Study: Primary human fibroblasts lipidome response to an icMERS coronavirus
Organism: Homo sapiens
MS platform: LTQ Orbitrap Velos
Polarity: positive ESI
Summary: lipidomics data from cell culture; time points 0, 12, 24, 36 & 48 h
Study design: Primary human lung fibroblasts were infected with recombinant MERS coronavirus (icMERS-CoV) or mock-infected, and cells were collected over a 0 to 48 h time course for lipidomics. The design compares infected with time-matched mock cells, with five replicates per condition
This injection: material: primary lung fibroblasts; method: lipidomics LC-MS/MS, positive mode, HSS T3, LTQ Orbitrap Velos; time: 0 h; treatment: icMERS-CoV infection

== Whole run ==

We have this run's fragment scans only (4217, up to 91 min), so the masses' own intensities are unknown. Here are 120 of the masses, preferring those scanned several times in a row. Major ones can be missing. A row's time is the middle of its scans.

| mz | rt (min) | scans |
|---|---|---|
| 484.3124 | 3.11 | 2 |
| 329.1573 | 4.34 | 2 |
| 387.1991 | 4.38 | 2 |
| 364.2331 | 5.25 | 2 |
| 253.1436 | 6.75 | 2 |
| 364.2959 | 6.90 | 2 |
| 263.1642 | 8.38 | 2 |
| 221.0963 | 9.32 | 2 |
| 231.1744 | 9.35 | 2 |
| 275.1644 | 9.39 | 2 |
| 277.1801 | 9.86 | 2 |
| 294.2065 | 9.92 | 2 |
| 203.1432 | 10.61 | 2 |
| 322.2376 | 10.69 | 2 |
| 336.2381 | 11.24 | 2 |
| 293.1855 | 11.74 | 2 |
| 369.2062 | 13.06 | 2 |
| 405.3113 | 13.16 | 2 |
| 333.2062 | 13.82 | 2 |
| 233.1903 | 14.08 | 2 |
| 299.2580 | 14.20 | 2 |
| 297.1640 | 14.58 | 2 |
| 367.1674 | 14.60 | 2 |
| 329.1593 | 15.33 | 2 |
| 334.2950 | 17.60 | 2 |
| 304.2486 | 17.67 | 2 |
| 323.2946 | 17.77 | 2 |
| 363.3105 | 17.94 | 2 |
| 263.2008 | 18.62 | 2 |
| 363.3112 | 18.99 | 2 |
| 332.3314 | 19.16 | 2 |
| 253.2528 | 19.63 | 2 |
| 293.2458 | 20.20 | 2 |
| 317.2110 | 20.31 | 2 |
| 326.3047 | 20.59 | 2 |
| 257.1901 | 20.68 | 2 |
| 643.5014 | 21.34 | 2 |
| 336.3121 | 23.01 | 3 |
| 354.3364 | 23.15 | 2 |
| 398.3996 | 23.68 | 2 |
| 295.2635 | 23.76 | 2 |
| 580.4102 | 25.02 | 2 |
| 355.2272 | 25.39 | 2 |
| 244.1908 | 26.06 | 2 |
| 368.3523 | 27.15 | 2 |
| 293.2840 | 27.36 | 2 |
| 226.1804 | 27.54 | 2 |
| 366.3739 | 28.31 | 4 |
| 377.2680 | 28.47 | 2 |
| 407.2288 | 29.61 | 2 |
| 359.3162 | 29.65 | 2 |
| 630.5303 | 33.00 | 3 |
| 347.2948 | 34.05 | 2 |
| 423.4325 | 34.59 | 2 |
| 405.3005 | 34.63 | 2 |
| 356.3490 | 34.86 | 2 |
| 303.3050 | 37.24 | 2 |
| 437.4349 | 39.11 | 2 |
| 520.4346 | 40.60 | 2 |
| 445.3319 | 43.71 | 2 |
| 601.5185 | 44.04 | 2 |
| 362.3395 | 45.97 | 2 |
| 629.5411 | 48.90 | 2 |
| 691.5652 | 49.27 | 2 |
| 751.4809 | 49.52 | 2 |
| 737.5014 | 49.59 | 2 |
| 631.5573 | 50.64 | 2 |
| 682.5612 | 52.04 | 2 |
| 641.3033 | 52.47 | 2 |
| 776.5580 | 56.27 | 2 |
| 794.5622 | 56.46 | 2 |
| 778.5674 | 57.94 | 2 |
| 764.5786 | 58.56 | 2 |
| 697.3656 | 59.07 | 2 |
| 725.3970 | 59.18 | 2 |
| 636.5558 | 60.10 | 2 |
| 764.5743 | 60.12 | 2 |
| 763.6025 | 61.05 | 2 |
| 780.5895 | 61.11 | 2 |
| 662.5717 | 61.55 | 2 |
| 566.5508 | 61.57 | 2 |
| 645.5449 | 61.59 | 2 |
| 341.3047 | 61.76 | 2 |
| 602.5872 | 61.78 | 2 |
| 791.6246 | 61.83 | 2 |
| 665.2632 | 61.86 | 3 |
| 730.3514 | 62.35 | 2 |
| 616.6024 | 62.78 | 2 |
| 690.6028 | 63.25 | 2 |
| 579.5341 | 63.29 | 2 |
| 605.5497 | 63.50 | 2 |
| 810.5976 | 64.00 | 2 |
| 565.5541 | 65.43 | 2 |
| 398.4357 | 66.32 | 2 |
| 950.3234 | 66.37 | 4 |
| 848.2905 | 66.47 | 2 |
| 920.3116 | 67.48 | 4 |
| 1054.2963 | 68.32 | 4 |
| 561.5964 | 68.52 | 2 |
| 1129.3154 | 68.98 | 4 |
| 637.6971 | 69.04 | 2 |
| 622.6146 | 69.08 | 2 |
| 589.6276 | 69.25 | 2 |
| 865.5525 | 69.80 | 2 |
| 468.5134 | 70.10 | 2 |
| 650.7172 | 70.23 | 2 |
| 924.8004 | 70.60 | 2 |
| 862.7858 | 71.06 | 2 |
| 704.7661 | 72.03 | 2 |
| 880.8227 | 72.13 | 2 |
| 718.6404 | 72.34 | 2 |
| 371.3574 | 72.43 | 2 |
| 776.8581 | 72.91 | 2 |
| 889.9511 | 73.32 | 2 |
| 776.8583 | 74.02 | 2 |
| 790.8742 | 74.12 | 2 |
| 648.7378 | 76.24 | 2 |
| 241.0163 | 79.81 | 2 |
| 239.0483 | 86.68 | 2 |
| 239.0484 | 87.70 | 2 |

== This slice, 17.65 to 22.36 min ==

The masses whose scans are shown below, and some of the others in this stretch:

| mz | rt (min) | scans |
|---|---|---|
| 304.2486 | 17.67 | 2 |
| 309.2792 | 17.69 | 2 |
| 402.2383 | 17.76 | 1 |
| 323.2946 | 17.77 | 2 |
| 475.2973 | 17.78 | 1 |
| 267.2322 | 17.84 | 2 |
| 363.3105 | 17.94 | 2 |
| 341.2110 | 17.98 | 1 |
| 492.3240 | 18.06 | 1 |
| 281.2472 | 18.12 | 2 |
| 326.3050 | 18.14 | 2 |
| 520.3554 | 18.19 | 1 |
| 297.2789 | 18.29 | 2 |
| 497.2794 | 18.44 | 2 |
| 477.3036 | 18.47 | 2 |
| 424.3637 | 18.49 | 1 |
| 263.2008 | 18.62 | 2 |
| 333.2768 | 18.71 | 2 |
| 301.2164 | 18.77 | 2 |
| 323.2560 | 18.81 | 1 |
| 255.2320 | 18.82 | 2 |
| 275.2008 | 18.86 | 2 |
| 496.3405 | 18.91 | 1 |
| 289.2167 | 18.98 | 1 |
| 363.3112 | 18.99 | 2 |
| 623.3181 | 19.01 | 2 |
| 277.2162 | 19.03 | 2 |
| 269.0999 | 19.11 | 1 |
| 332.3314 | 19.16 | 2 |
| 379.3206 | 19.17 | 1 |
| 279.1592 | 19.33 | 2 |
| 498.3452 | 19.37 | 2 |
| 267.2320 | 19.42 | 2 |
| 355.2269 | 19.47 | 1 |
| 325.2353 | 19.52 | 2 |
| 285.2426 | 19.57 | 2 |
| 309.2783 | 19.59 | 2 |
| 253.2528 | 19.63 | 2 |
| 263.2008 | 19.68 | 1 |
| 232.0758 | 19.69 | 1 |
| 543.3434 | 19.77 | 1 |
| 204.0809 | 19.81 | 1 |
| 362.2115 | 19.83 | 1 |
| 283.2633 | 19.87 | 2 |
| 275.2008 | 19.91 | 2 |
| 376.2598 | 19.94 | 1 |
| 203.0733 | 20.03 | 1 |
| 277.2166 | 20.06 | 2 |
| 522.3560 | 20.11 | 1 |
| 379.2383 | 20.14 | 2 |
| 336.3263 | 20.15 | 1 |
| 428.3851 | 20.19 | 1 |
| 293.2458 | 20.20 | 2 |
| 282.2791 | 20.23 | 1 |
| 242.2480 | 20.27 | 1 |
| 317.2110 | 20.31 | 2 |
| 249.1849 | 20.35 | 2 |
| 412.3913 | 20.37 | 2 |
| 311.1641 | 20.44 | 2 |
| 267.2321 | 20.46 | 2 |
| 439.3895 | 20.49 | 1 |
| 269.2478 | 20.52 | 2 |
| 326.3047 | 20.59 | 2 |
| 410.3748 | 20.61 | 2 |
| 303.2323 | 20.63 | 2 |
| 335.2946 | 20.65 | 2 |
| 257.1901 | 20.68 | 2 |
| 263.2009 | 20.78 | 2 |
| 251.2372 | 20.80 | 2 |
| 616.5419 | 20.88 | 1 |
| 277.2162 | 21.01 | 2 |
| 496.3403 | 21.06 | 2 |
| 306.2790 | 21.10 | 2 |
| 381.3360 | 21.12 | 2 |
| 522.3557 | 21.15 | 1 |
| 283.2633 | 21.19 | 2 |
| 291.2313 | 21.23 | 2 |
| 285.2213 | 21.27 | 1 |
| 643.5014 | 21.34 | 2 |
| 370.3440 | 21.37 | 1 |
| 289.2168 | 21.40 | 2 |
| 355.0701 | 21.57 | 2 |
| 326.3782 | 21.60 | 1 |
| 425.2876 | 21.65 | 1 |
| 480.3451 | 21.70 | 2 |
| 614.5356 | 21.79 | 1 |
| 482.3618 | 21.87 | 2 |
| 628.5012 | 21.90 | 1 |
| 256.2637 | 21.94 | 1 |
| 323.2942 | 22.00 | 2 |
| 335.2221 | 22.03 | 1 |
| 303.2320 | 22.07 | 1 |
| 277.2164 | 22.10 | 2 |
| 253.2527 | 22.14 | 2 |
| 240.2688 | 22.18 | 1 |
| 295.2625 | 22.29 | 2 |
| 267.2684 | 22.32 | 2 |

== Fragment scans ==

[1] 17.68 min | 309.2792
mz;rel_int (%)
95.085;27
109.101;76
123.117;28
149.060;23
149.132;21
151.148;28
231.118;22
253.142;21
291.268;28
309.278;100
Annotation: Composition C20H37O2+; not identified further.

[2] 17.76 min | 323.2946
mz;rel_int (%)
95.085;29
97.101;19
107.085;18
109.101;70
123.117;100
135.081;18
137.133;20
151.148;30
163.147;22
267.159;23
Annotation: Composition C21H39O2+; not identified further.

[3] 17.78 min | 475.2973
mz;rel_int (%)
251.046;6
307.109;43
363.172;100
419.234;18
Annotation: Fragments: 419.234 C24H36O4P+, 363.172 C20H28O4P+, 307.109 C16H20O4P+, 251.046 C12H12O4P+. Likely formula C28H43O4P ([M+H]+, ion C28H44O4P+). Class: Organic phosphoric acids and derivatives.
Structure candidates for C28H43O4P [M+H]+, most likely first:
- 35% bis(2,4-ditert-butylphenyl) hydrogen phosphate, CC(C)(C)c1ccc(OP(=O)(O)Oc2ccc(C(C)(C)C)cc2C(C)(C)C)c(C(C)(C)C)c1
- 65% none of these

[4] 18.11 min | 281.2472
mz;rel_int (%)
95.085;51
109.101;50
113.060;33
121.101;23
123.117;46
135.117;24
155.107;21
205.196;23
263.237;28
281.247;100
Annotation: Assigned ions: 123.117 C9H15+, 109.101 C8H13+, 95.085 C7H11+. Composition C18H33O2+; not identified further.

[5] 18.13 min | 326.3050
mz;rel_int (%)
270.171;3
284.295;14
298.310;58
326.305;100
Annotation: Composition C20H40NO2+; not identified further. Possibly formed in the source.

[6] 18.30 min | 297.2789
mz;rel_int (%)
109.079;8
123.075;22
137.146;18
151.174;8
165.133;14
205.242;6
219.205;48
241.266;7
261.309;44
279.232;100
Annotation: Composition C19H37O2+; not identified further. This scan alone may not settle the call. Much of the strong signal is not assigned to this ion.

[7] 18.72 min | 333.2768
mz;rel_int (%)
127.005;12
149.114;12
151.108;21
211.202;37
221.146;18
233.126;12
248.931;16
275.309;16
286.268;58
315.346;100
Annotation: Tentative composition C20H38NaO2+. This ion alone may not settle the call. Much of the strong signal is not assigned to this ion.

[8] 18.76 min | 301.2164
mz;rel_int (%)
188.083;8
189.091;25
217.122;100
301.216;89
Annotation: Assigned product ions: 217.122 C14H17O2+, 189.091 C12H13O2+. Composition C20H29O2+; not identified further.

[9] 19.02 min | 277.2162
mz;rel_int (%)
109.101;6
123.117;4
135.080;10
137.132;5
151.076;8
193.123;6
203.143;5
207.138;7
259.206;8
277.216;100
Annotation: Assigned ions: 259.206 C18H27O+, 135.080 C9H11O+. Composition C18H29O2+; not identified further.

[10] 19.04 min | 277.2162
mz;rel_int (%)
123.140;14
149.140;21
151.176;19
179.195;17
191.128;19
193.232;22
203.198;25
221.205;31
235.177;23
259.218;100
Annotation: Composition C18H29O2+; not identified further. This scan alone may not settle the call. Much of the strong signal is not assigned to this ion.

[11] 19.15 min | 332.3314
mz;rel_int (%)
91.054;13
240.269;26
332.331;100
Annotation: Benzyl-dimethyl-tetradecylammonium, CCCCCCCCCCCCCC[N+](C)(C)Cc1ccccc1 or a close isomer (C23H42N, [M]+). Class: Benzene and substituted derivatives.

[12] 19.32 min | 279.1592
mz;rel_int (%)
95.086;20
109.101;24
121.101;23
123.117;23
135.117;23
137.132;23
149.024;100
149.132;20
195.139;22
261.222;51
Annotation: Likely formula C16H22O4 ([M+H]+, ion C16H23O4+). Class: Benzene and substituted derivatives.
Structure candidates for C16H22O4 [M+H]+, most likely first:
- 17% Dibutyl phthalate, CCCCOC(=O)c1ccccc1C(=O)OCCCC
- 11% Diisobutyl phthalate, CC(C)COC(=O)c1ccccc1C(=O)OCC(C)C
- 9% MEHP, CCCCC(CC)COC(=O)c1ccccc1C(=O)O
- 8% Octyl hydrogen phthalate, CCCCCCCCOC(=O)c1ccccc1C(=O)O
- 4% Di-tert-butyl phthalate, CC(C)(C)OC(=O)c1ccccc1C(=O)OC(C)(C)C
- 51% none of these

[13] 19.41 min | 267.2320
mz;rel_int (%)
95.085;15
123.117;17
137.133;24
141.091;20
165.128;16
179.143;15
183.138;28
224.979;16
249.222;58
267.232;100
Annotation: Likely formula C17H30O2 ([M+H]+, ion C17H31O2+).
Structure candidates for C17H30O2 [M+H]+, most likely first:
- 22% 4-dodecyl-2-methyl-2H-furan-5-one, CCCCCCCCCCCCC1=CC(C)OC1=O
- 7% Capensifuranone, CCCC(C)CC(C)CC(C)C1OC(=O)C(C)=C1C
- 6% 2-heptyl-4-hexyl-2H-furan-5-one, CCCCCCCC1C=C(CCCCCC)C(=O)O1
- 65% none of these

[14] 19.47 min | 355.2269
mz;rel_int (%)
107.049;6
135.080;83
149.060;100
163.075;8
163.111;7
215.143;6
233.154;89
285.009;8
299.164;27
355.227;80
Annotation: Composition C23H31O3+; not identified further.

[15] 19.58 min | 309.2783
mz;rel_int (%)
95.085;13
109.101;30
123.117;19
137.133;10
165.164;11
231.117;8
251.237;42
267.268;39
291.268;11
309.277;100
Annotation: Composition C20H37O2+; not identified further.

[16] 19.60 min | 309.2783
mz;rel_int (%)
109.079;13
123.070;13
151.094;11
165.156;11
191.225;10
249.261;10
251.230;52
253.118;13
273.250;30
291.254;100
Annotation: Tentative composition C20H37O2+. Much of the strong signal is not assigned to this ion.

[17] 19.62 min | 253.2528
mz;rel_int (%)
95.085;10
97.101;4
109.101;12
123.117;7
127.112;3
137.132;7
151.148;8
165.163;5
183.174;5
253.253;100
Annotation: Composition C17H33O+; not identified further.

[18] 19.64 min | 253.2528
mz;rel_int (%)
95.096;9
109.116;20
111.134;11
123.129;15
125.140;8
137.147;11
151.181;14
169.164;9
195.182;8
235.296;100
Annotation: Composition C17H33O+; not identified further. This scan alone may not settle the call. Much of the strong signal is not assigned to this ion.

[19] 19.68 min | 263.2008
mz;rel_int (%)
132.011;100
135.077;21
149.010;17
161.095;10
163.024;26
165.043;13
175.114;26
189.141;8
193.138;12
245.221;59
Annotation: Composition C17H27O2+; not identified further. This scan alone may not settle the call. Much of the strong signal is not assigned to this ion.

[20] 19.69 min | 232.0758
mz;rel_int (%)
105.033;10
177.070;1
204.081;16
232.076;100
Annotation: Mass differences fit CO to 204.081. Tentatively 2-Cyano-3,3-diphenylacrylic acid, N#CC(C(=O)O)=C(c1ccccc1)c1ccccc1 (C16H11NO2, [M+H-H2O]+). Class: Benzene and substituted derivatives.
Structure candidates for C16H11NO2 [M+H-H2O]+, most likely first:
- 50% 2-Cyano-3,3-diphenylacrylic acid, N#CC(C(=O)O)=C(c1ccccc1)c1ccccc1
- 50% none of these

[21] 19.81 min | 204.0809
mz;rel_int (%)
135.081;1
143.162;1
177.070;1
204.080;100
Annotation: Mass differences fit HCN to 177.070. Tentative composition C15H10N+. This scan alone may not settle the call.

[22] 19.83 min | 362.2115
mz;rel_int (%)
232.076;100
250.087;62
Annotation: Assigned product ions: 250.087 C16H12NO2+, 232.076 C16H10NO+. [M+H]+ of C24H27NO2, probably Octocrylene, CCCCC(CC)COC(=O)C(C#N)=C(c1ccccc1)c1ccccc1. Class: Benzene and substituted derivatives.
Structure candidates for C24H27NO2 [M+H]+, most likely first:
- 79% Octocrylene, CCCCC(CC)COC(=O)C(C#N)=C(c1ccccc1)c1ccccc1
- 21% none of these

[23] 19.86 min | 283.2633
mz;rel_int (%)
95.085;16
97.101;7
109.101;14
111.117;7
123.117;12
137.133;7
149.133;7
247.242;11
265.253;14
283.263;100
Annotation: Peaks explained: 109.101 C8H13+, 95.085 C7H11+. Likely formula C18H34O2 ([M+H]+, ion C18H35O2+).

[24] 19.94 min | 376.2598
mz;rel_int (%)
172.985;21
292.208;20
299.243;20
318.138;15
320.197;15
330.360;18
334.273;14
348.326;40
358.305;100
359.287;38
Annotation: Mass differences fit C4H8 to 320.197. Tentative composition C21H34N3O3+. This scan alone may not settle the call. Much of the strong signal is not assigned to this ion.

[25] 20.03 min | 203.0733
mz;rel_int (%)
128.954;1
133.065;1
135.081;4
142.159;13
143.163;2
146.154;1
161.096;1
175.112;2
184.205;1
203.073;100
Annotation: Unknown.

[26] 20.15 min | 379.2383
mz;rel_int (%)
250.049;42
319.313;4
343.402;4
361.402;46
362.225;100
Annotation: Composition C24H31N2O2+; not identified further. This scan alone may not settle the call. Much of the strong signal is not assigned to this ion.

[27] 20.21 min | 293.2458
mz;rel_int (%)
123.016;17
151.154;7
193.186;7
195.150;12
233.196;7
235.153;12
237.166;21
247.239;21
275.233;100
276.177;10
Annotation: Formula candidates: C17H34NaO2+, score 0.08.

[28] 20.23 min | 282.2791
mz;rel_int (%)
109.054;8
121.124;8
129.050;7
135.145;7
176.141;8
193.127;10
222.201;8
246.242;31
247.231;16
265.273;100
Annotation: Tentative composition C18H36NO+. Much of the strong signal is not assigned to this ion.

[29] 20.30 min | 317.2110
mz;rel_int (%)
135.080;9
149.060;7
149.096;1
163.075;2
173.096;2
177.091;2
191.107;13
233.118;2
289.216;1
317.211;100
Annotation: Fragments: 191.107 C12H15O2+, 135.080 C9H11O+. Composition C20H29O3+; not identified further.

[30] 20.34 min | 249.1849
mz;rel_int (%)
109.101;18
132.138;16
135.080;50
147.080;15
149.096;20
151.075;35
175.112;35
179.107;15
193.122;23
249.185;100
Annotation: Likely formula C16H24O2 ([M+H]+, ion C16H25O2+).

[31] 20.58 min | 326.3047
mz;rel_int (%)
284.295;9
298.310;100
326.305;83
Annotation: Composition C20H40NO2+; not identified further.

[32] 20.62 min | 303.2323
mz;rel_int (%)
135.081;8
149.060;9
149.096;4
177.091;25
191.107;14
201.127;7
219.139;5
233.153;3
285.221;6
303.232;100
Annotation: Composition C20H31O2+; not identified further.

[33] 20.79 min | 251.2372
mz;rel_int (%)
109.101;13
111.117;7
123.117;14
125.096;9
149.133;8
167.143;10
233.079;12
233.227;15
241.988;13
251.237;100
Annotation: Composition C17H31O+; not identified further.

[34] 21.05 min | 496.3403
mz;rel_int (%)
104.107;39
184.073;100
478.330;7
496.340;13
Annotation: Lipid: LPC 16:0 (C24H50NO7P, [M+H]+). Branching and the place of the chain on the backbone are not determined.

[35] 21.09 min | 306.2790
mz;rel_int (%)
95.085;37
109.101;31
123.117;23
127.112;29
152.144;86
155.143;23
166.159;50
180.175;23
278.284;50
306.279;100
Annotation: Composition C20H36NO+; not identified further.

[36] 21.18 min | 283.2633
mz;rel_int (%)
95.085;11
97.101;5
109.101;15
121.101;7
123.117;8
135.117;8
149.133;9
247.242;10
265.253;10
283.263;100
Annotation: Likely formula C18H34O2 ([M+H]+, ion C18H35O2+).

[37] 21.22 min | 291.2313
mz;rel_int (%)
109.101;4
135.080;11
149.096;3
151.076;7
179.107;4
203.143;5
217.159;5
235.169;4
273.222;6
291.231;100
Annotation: Fragment formulas: 273.222 C19H29O+, 217.159 C15H21O+, 203.143 C14H19O+, 179.107 C11H15O2+, 151.076 C9H11O2+, 135.080 C9H11O+. Composition C19H31O2+; not identified further.

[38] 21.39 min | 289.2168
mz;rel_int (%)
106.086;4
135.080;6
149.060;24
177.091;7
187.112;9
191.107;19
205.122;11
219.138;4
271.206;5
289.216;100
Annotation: Fragments: 205.122 C13H17O2+, 191.107 C12H15O2+, 187.112 C13H15O+, 177.091 C11H13O2+, 149.060 C9H9O2+, 135.080 C9H11O+. Composition C19H29O2+; not identified further.

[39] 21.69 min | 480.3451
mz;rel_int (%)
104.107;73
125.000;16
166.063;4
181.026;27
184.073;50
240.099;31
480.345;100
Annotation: Likely formula C24H50NO6P ([M+H]+, ion C24H51NO6P+). Class: Glycerophospholipids.

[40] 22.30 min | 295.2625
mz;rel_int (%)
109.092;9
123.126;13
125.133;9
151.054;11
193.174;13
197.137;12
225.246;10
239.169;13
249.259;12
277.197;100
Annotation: Tentative composition C19H35O2+. Much of the strong signal is not assigned to this ion.

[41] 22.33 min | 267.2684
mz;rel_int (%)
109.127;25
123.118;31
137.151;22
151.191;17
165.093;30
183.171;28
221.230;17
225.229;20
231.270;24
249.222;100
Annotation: Tentative composition C18H35O+. This scan alone may not settle the call. Much of the strong signal is not assigned to this ion.

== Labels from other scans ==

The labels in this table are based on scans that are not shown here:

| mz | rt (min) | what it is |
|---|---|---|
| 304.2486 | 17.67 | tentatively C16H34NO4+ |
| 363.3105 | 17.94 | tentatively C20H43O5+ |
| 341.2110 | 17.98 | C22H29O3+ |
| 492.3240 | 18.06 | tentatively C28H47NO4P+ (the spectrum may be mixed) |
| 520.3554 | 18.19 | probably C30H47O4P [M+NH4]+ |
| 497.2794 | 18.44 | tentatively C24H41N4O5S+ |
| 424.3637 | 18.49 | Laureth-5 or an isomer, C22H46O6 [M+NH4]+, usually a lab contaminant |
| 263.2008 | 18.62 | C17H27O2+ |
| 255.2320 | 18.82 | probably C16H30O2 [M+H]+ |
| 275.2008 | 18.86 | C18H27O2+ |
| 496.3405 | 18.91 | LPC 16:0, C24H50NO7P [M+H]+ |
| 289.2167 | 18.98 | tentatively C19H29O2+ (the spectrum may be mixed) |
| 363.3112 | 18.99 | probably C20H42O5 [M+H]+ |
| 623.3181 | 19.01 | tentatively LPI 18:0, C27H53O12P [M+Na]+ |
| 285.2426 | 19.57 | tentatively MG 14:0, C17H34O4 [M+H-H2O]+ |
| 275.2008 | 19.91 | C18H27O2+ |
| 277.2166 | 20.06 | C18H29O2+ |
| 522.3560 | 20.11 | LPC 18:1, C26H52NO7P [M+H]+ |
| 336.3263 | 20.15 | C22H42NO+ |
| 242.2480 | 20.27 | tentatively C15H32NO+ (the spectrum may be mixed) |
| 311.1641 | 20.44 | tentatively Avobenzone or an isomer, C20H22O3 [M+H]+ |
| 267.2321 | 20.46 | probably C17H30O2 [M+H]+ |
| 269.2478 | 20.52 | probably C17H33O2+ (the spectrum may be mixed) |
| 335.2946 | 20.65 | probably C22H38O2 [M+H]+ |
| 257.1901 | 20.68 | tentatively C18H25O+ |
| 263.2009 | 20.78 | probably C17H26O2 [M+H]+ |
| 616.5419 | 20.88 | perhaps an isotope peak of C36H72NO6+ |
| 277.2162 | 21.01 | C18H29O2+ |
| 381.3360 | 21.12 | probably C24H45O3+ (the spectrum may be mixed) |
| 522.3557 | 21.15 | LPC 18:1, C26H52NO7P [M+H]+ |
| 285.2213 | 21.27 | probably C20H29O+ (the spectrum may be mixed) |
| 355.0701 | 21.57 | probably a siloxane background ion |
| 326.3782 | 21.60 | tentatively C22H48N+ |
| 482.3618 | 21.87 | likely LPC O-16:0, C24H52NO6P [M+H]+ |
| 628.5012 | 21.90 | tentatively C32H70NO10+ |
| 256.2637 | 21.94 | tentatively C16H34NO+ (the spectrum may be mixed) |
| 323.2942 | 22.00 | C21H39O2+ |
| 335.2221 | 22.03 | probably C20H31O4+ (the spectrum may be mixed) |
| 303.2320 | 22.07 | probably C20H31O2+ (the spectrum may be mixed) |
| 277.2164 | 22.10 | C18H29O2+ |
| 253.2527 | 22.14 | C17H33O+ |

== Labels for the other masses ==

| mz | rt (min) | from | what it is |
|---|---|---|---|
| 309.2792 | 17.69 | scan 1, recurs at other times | C20H37O2+ (perhaps background, or a peak's tail) |
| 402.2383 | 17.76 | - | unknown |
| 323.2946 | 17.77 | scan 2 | C21H39O2+ |
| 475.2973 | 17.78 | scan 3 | probably C28H43O4P [M+H]+ |
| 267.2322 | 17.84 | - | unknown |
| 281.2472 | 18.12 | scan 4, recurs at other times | C18H33O2+ (perhaps background, or a peak's tail) |
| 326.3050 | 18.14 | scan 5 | C20H40NO2+ |
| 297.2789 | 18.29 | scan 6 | probably C19H37O2+ (the spectrum may be mixed) |
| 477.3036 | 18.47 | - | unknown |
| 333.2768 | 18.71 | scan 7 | tentatively C20H38NaO2+ (the spectrum may be mixed) |
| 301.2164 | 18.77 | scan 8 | C20H29O2+ |
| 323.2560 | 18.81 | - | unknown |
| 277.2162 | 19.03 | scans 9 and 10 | C18H29O2+ |
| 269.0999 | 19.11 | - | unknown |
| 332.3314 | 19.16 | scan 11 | Benzyl-dimethyl-tetradecylammonium or an isomer, C23H42N [M]+, usually a lab contaminant |
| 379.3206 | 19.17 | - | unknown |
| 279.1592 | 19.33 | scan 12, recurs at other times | probably C16H22O4 [M+H]+ (perhaps background, or a peak's tail) |
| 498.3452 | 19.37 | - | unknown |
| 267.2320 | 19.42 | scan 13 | probably C17H30O2 [M+H]+ |
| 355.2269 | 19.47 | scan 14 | C23H31O3+ |
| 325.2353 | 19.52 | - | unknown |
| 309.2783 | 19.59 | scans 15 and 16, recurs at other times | C20H37O2+ (perhaps background, or a peak's tail) |
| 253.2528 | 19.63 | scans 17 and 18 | C17H33O+ |
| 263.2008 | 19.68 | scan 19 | probably C17H27O2+ (the spectrum may be mixed) |
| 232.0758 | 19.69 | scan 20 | tentatively 2-Cyano-3,3-diphenylacrylic acid, C16H11NO2 [M+H-H2O]+ |
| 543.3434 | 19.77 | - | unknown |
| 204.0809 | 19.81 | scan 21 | tentatively C15H10N+ |
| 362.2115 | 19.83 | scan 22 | likely Octocrylene, C24H27NO2 [M+H]+, usually a lab contaminant |
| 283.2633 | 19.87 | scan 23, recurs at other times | probably C18H34O2 [M+H]+ (perhaps background, or a peak's tail) |
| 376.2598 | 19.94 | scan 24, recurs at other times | tentatively C21H34N3O3+ (the spectrum may be mixed) (perhaps background, or a peak's tail) |
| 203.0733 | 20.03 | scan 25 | unknown |
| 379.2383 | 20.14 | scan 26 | probably C24H31N2O2+ (the spectrum may be mixed) |
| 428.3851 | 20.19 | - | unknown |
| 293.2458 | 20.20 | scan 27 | unknown |
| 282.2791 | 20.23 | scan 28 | tentatively C18H36NO+ (the spectrum may be mixed) |
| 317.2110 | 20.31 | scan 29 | C20H29O3+ |
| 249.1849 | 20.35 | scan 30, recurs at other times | probably C16H24O2 [M+H]+ (perhaps background, or a peak's tail) |
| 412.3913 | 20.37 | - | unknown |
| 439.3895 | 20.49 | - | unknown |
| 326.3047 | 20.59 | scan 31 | C20H40NO2+ |
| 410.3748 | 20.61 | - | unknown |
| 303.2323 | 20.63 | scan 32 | C20H31O2+ |
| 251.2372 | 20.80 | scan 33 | C17H31O+ |
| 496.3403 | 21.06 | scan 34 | LPC 16:0, C24H50NO7P [M+H]+ |
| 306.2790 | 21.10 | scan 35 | C20H36NO+ |
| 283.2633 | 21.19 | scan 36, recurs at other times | probably C18H34O2 [M+H]+ (perhaps background, or a peak's tail) |
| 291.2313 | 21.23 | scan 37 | C19H31O2+ |
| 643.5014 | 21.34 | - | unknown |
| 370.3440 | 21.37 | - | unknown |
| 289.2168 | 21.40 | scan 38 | C19H29O2+ |
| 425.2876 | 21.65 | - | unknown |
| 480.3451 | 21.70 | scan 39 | probably C24H50NO6P [M+H]+ |
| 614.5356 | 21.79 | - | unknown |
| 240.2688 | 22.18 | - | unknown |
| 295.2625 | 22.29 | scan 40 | tentatively C19H35O2+ (the spectrum may be mixed) |
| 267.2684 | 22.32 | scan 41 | tentatively C18H35O+ (the spectrum may be mixed) |